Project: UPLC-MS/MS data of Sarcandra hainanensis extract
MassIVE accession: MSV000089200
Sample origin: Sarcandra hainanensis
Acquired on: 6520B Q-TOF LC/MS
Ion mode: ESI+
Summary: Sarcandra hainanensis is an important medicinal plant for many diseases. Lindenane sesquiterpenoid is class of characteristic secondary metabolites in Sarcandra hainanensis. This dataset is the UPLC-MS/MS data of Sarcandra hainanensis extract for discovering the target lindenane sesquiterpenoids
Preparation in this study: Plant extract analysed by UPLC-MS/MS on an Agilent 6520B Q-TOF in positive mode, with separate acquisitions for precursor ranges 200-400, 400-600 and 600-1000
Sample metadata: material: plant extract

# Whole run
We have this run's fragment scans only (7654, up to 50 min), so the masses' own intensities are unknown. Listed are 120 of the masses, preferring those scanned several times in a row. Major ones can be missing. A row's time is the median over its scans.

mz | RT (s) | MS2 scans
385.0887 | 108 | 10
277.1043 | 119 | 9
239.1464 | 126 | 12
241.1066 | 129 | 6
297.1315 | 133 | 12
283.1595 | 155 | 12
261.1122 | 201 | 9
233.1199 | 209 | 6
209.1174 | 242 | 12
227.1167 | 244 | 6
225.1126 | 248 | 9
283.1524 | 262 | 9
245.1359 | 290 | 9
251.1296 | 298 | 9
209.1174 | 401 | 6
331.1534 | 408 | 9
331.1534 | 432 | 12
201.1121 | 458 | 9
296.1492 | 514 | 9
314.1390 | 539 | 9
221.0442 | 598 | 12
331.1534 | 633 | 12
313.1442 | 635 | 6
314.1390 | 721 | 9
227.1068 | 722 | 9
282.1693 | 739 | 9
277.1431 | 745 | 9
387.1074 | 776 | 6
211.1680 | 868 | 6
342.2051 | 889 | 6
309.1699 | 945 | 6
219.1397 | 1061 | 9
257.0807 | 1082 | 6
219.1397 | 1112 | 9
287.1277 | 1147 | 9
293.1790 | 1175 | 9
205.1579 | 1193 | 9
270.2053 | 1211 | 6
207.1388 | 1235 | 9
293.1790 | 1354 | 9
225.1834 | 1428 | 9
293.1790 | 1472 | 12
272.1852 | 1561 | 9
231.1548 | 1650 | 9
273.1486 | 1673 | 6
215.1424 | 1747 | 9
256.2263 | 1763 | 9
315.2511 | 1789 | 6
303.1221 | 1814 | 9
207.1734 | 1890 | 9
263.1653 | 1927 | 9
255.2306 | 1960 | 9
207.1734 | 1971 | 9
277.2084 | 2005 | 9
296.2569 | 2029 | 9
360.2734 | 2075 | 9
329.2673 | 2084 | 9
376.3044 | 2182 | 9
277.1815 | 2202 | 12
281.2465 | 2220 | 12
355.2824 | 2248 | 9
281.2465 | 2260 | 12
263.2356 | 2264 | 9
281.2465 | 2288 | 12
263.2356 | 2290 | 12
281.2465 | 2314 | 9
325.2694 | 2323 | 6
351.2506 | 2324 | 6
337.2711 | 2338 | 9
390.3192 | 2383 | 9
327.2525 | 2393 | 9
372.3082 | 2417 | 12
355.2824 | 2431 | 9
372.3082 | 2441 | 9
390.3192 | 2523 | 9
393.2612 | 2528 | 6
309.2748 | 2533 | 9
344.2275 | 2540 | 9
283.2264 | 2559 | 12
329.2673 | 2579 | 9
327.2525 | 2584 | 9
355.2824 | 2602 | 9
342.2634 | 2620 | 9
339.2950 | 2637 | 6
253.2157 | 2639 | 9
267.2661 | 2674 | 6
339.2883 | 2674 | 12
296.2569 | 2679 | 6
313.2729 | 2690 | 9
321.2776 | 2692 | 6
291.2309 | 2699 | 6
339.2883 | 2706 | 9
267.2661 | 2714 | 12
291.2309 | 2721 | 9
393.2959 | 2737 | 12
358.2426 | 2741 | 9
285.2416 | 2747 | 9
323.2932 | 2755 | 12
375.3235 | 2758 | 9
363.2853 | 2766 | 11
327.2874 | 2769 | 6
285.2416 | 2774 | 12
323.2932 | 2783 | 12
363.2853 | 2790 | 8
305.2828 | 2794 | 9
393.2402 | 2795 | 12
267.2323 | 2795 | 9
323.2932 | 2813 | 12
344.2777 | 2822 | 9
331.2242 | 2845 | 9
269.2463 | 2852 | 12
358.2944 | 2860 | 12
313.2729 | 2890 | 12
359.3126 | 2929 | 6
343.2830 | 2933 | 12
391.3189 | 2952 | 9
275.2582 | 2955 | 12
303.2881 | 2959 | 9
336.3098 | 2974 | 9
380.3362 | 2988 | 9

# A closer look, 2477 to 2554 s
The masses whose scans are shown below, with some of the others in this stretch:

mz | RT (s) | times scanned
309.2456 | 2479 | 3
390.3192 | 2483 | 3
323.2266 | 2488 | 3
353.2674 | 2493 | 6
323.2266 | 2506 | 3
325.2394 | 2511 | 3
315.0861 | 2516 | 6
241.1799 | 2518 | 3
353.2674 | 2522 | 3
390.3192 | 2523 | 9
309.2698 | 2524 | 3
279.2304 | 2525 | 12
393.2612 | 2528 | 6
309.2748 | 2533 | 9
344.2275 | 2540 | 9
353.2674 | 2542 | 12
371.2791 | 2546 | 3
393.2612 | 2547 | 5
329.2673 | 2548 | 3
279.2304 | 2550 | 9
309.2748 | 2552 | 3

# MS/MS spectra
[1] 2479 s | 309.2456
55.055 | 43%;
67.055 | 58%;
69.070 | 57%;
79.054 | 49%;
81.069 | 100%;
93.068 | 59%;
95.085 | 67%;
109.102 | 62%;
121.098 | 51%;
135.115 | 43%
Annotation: Small ions: 109.102 C8H13+, 95.085 C7H11+, 69.070 C5H9+, 67.055 C5H7+, 55.055 C4H7+.

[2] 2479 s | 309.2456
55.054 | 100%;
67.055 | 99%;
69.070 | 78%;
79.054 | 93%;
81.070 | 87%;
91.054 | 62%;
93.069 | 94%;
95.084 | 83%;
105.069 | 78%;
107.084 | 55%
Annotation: Small ions: 93.069 C7H9+, 81.070 C6H9+, 79.054 C6H7+, 67.055 C5H7+, 55.054 C4H7+.

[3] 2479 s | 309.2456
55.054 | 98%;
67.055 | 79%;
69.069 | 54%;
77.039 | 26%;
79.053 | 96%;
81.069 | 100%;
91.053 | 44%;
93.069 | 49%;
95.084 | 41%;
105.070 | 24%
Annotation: Small ions: 105.070 C8H9+, 77.039 C6H5+, 69.069 C5H9+, 67.055 C5H7+, 55.054 C4H7+.

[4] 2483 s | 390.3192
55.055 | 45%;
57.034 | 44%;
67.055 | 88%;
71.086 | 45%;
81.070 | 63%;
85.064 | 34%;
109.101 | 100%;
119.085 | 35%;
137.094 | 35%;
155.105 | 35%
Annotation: Peaks explained: 109.101 C8H13+, 67.055 C5H7+. Ion C21H44NO5+, likely [M+NH4]+ of C21H40O5; structure open.

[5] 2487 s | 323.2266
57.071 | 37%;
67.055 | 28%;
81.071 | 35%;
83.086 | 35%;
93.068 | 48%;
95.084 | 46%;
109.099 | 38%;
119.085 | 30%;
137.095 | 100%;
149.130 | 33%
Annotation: Small ions: 119.085 C9H11+, 83.086 C6H11+, 81.071 C6H9+, 67.055 C5H7+.

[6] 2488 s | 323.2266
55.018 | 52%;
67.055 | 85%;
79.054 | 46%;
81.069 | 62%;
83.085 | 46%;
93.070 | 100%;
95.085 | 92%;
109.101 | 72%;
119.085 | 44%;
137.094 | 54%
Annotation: Small ions: 109.101 C8H13+, 95.085 C7H11+, 93.070 C7H9+, 67.055 C5H7+, 55.018 C3H3O+.

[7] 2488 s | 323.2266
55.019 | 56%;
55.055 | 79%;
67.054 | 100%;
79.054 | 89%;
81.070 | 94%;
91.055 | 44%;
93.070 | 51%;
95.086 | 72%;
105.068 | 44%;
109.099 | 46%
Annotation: Small ions: 95.086 C7H11+, 81.070 C6H9+, 79.054 C6H7+, 67.054 C5H7+, 55.055 C4H7+.

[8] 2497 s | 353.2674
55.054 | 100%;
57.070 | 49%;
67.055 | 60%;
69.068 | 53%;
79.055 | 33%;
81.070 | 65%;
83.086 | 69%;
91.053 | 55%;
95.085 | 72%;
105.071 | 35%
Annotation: Assigned ions: 95.085 C7H11+, 83.086 C6H11+, 81.070 C6H9+, 55.054 C4H7+. Ion C21H37O4+, likely [M+H]+ of C21H36O4; structure open.

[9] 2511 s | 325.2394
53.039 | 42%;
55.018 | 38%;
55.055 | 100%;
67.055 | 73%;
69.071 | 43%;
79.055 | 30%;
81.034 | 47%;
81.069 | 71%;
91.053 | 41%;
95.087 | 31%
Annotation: Small ions: 95.087 C7H11+, 67.055 C5H7+, 55.055 C4H7+, 55.018 C3H3O+, 53.039 C4H5+.

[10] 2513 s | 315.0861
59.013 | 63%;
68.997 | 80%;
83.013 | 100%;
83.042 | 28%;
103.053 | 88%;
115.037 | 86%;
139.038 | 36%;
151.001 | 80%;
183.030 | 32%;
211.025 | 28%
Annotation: Ion C17H15O6+, likely [M+H]+ of C17H14O6; structure open. A better scan would help confirm this.
Ranked candidates for C17H14O6 [M+H]+: Methylpedicinin, COC1=C(OC)C(=O)C(C(=O)C=Cc2ccccc2)=C(O)C1=O: 17% | 6,7-dimethoxy-2-phenyl-2,3-dihydrochromene-4,5,8-trione, COC1=C(OC)C(=O)C2=C(OC(c3ccccc3)CC2=O)C1=O: 10% | not listed: 73%

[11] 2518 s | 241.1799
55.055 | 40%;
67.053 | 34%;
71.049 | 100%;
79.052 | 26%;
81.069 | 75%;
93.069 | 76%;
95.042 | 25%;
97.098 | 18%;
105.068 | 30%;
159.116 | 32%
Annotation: Peaks explained: 93.069 C7H9+, 71.049 C4H7O+. Best ion formula, uncertain: C14H25O3+.

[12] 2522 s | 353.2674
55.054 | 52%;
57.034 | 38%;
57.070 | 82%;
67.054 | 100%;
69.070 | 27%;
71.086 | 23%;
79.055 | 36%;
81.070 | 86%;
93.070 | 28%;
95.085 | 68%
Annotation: Fragments: 81.070 C6H9+, 67.054 C5H7+. Probably MG 18:3, C21H36O4, as [M+H]+.

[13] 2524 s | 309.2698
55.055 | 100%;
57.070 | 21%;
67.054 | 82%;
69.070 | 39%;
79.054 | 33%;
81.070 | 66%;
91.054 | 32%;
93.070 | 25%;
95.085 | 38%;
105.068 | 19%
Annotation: Small ions: 95.085 C7H11+, 81.070 C6H9+, 69.070 C5H9+, 67.054 C5H7+, 55.055 C4H7+.

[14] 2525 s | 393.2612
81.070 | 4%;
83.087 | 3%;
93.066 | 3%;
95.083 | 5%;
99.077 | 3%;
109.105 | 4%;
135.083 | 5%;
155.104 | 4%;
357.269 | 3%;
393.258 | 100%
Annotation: Fragments: 83.087 C6H11+, 81.070 C6H9+. Best ion formula, uncertain: C23H37O5+.

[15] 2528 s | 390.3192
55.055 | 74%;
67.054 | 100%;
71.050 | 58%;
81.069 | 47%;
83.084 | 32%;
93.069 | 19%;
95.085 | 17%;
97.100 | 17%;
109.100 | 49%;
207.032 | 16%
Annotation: Assigned product ions: 109.100 C8H13+, 71.050 C4H7O+, 67.054 C5H7+, 55.055 C4H7+. Ion C21H44NO5+, likely [M+NH4]+ of C21H40O5; structure open.

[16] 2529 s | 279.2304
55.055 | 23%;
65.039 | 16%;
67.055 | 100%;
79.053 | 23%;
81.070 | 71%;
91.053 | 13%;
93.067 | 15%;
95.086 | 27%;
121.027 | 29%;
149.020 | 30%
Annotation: Assigned ions: 95.086 C7H11+, 81.070 C6H9+, 79.053 C6H7+, 67.055 C5H7+, 65.039 C5H5+, 55.055 C4H7+. Ion C18H31O2+, likely [M+H]+ of C18H30O2; structure open. Class: Fatty Acyls.

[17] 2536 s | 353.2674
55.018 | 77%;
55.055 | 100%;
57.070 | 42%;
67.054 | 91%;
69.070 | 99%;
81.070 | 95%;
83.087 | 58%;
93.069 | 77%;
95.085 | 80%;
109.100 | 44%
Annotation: Assigned product ions: 81.070 C6H9+, 69.070 C5H9+, 67.054 C5H7+, 55.055 C4H7+. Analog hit: MG 18:1 | [M+H-H2O]+ | delta +13.9793 | +O -H2. Ion formula C21H37O4+. Treat the relationship as a lead only.

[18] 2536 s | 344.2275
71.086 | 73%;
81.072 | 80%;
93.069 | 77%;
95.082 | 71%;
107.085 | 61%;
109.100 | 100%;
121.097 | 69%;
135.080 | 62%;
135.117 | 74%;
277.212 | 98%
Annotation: Small ions: 135.117 C10H15+, 71.086 C5H11+.

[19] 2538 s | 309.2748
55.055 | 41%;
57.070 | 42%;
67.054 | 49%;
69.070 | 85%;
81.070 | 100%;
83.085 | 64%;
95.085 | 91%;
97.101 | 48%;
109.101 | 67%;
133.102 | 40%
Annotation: Assigned product ions: 109.101 C8H13+, 95.085 C7H11+, 83.085 C6H11+, 81.070 C6H9+, 69.070 C5H9+, 67.054 C5H7+. Composition C20H37O2+; not identified further. Class: Fatty Acyls.

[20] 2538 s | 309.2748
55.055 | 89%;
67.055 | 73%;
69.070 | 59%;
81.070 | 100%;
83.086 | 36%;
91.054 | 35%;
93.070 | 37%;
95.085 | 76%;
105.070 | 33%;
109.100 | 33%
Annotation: Assigned product ions: 95.085 C7H11+, 93.070 C7H9+, 81.070 C6H9+, 69.070 C5H9+, 67.055 C5H7+, 55.055 C4H7+. Composition C20H37O2+; not identified further.

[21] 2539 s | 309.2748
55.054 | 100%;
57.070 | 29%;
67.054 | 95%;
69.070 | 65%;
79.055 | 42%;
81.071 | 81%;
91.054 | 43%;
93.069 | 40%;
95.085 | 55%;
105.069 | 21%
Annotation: Composition C20H37O2+; not identified further.

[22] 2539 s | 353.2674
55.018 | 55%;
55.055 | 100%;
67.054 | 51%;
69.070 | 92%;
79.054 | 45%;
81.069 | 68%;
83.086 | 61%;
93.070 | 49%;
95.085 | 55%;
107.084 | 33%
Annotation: Fragments: 81.069 C6H9+, 69.070 C5H9+, 55.055 C4H7+. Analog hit: 10-Gingerol | CCCCCCCCCC(O)CC(=O)CCc1ccc(O)c(OC)c1 | [M+H]+ | delta +2.0157 | +H2. That gives C21H36O4 ([M+H]+). Probably two more hydrogens (a reduced form); the site is not known. The formula is firmer than the structure.

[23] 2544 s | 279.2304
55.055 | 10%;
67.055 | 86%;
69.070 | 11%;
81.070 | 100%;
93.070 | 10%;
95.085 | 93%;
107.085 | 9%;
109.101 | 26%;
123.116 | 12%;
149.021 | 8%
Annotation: Peaks explained: 109.101 C8H13+, 95.085 C7H11+, 81.070 C6H9+, 67.055 C5H7+. Composition C18H31O2+; not identified further. Class: Fatty Acyls.

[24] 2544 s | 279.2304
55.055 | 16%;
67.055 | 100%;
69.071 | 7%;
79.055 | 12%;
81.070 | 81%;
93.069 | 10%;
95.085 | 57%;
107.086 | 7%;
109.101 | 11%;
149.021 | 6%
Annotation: Assigned ions: 95.085 C7H11+, 81.070 C6H9+, 67.055 C5H7+, 55.055 C4H7+. Composition C18H31O2+; not identified further. Class: Fatty Acyls.

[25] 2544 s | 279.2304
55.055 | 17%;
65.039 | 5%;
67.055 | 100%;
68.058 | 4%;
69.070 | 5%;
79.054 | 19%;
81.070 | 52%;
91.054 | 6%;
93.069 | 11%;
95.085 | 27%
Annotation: Fragments: 95.085 C7H11+, 81.070 C6H9+, 79.054 C6H7+, 67.055 C5H7+. Composition C18H31O2+; not identified further. Class: Fatty Acyls.

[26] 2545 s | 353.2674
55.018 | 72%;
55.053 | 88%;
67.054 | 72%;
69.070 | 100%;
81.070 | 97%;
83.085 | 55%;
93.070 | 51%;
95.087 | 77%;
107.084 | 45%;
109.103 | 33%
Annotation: Peaks explained: 81.070 C6H9+, 69.070 C5H9+, 55.053 C4H7+. Ion C21H37O4+, likely [M+H]+ of C21H36O4; structure open.

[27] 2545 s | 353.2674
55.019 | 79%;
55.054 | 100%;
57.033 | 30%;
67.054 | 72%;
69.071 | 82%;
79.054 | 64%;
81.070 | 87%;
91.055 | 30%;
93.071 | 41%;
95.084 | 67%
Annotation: Assigned product ions: 81.070 C6H9+, 69.071 C5H9+, 55.054 C4H7+. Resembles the [M+H]+ spectrum of 10-Gingerol (CCCCCCCCCC(O)CC(=O)CCc1ccc(O)c(OC)c1, m/z 351.2530); the precursor differs by +H2. That gives C21H36O4 ([M+H]+). Suggests two more hydrogens (a reduced form). The link is tentative.

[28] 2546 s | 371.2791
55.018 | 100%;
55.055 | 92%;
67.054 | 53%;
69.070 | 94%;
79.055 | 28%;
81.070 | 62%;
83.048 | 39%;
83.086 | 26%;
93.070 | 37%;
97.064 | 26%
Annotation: Assigned ions: 83.048 C5H7O+, 81.070 C6H9+, 69.070 C5H9+, 67.054 C5H7+, 55.055 C4H7+, 55.018 C3H3O+. Composition C21H39O5+; not identified further.

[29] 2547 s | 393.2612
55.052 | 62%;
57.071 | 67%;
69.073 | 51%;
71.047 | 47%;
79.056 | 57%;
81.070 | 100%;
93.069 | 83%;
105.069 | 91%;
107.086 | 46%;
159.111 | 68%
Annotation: Composition C21H38NaO5+; not identified further. Another ion of the same compound would help confirm this.

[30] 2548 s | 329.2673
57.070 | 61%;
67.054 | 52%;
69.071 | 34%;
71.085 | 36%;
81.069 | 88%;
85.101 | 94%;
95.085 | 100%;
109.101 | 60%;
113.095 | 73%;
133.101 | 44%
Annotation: Fragment formulas: 95.085 C7H11+, 85.101 C6H13+, 81.069 C6H9+. A weak lead: FA 18:1;O2 methyl ester, C19H36O4, [M+H]+.

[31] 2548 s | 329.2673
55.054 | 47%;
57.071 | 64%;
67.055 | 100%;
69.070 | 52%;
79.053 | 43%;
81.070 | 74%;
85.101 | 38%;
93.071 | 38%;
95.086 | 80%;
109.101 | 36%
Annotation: Fragments: 95.086 C7H11+, 81.070 C6H9+, 67.055 C5H7+. Ion C19H37O4+, likely [M+H]+ of C19H36O4; structure open. Class: Fatty Acyls.

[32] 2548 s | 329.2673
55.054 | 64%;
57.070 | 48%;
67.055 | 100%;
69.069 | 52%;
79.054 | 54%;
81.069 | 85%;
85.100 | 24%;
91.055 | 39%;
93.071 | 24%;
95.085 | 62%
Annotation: Fragment formulas: 95.085 C7H11+, 81.069 C6H9+, 79.054 C6H7+, 69.069 C5H9+, 67.055 C5H7+, 55.054 C4H7+. Ion C19H37O4+, likely [M+H]+ of C19H36O4; structure open. Class: Fatty Acyls.

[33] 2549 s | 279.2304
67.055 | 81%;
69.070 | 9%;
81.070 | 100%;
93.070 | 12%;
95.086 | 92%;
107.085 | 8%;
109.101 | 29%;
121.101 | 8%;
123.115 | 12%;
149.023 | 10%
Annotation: Assigned product ions: 95.086 C7H11+, 81.070 C6H9+. Composition C18H31O2+; not identified further. Class: Fatty Acyls.

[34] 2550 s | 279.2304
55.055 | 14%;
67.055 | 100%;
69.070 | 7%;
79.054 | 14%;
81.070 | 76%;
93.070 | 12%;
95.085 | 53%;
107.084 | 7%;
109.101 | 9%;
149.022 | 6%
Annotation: Fragment formulas: 95.085 C7H11+, 81.070 C6H9+, 67.055 C5H7+. Composition C18H31O2+; not identified further. Class: Fatty Acyls.

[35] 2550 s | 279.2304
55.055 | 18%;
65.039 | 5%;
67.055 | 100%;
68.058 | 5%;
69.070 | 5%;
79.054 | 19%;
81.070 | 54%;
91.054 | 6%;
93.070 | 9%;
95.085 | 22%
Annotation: Peaks explained: 95.085 C7H11+, 93.070 C7H9+, 81.070 C6H9+, 79.054 C6H7+, 67.055 C5H7+, 55.055 C4H7+. Composition C18H31O2+; not identified further. Class: Fatty Acyls.

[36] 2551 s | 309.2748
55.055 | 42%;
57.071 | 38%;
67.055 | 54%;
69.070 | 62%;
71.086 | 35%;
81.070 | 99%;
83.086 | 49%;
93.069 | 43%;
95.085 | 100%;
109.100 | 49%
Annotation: Assigned product ions: 95.085 C7H11+, 81.070 C6H9+, 69.070 C5H9+, 67.055 C5H7+. Composition C20H37O2+; not identified further. Class: Fatty Acyls.

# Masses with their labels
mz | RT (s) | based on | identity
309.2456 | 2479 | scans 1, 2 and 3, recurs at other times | unknown (perhaps background, or a peak's tail)
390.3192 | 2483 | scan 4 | probably C21H40O5 [M+NH4]+
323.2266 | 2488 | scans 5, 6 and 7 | unknown
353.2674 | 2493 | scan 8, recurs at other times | probably C21H36O4 [M+H]+ (perhaps background, or a peak's tail)
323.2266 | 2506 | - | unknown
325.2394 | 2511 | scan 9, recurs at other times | unknown (perhaps background, or a peak's tail)
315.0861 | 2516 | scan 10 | probably C17H14O6 [M+H]+
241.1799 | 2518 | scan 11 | tentatively C14H25O3+
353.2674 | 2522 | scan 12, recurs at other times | likely MG 18:3, C21H36O4 [M+H]+ (perhaps background, or a peak's tail)
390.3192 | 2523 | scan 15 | probably C21H40O5 [M+NH4]+
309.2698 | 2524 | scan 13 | unknown
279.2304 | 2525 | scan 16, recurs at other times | probably C18H30O2 [M+H]+ (perhaps background, or a peak's tail)
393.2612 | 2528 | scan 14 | tentatively C23H37O5+
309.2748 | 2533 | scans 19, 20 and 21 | C20H37O2+
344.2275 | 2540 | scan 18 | unknown
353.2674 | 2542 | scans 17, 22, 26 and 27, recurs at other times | probably C21H36O4 [M+H]+ (perhaps background, or a peak's tail)
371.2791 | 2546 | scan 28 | C21H39O5+
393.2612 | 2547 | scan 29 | probably C21H38NaO5+
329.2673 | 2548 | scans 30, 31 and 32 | tentatively FA 18:1;O2 methyl ester, C19H36O4 [M+H]+
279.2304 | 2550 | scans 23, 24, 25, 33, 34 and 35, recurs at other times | C18H31O2+ (perhaps background, or a peak's tail)
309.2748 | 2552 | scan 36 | C20H37O2+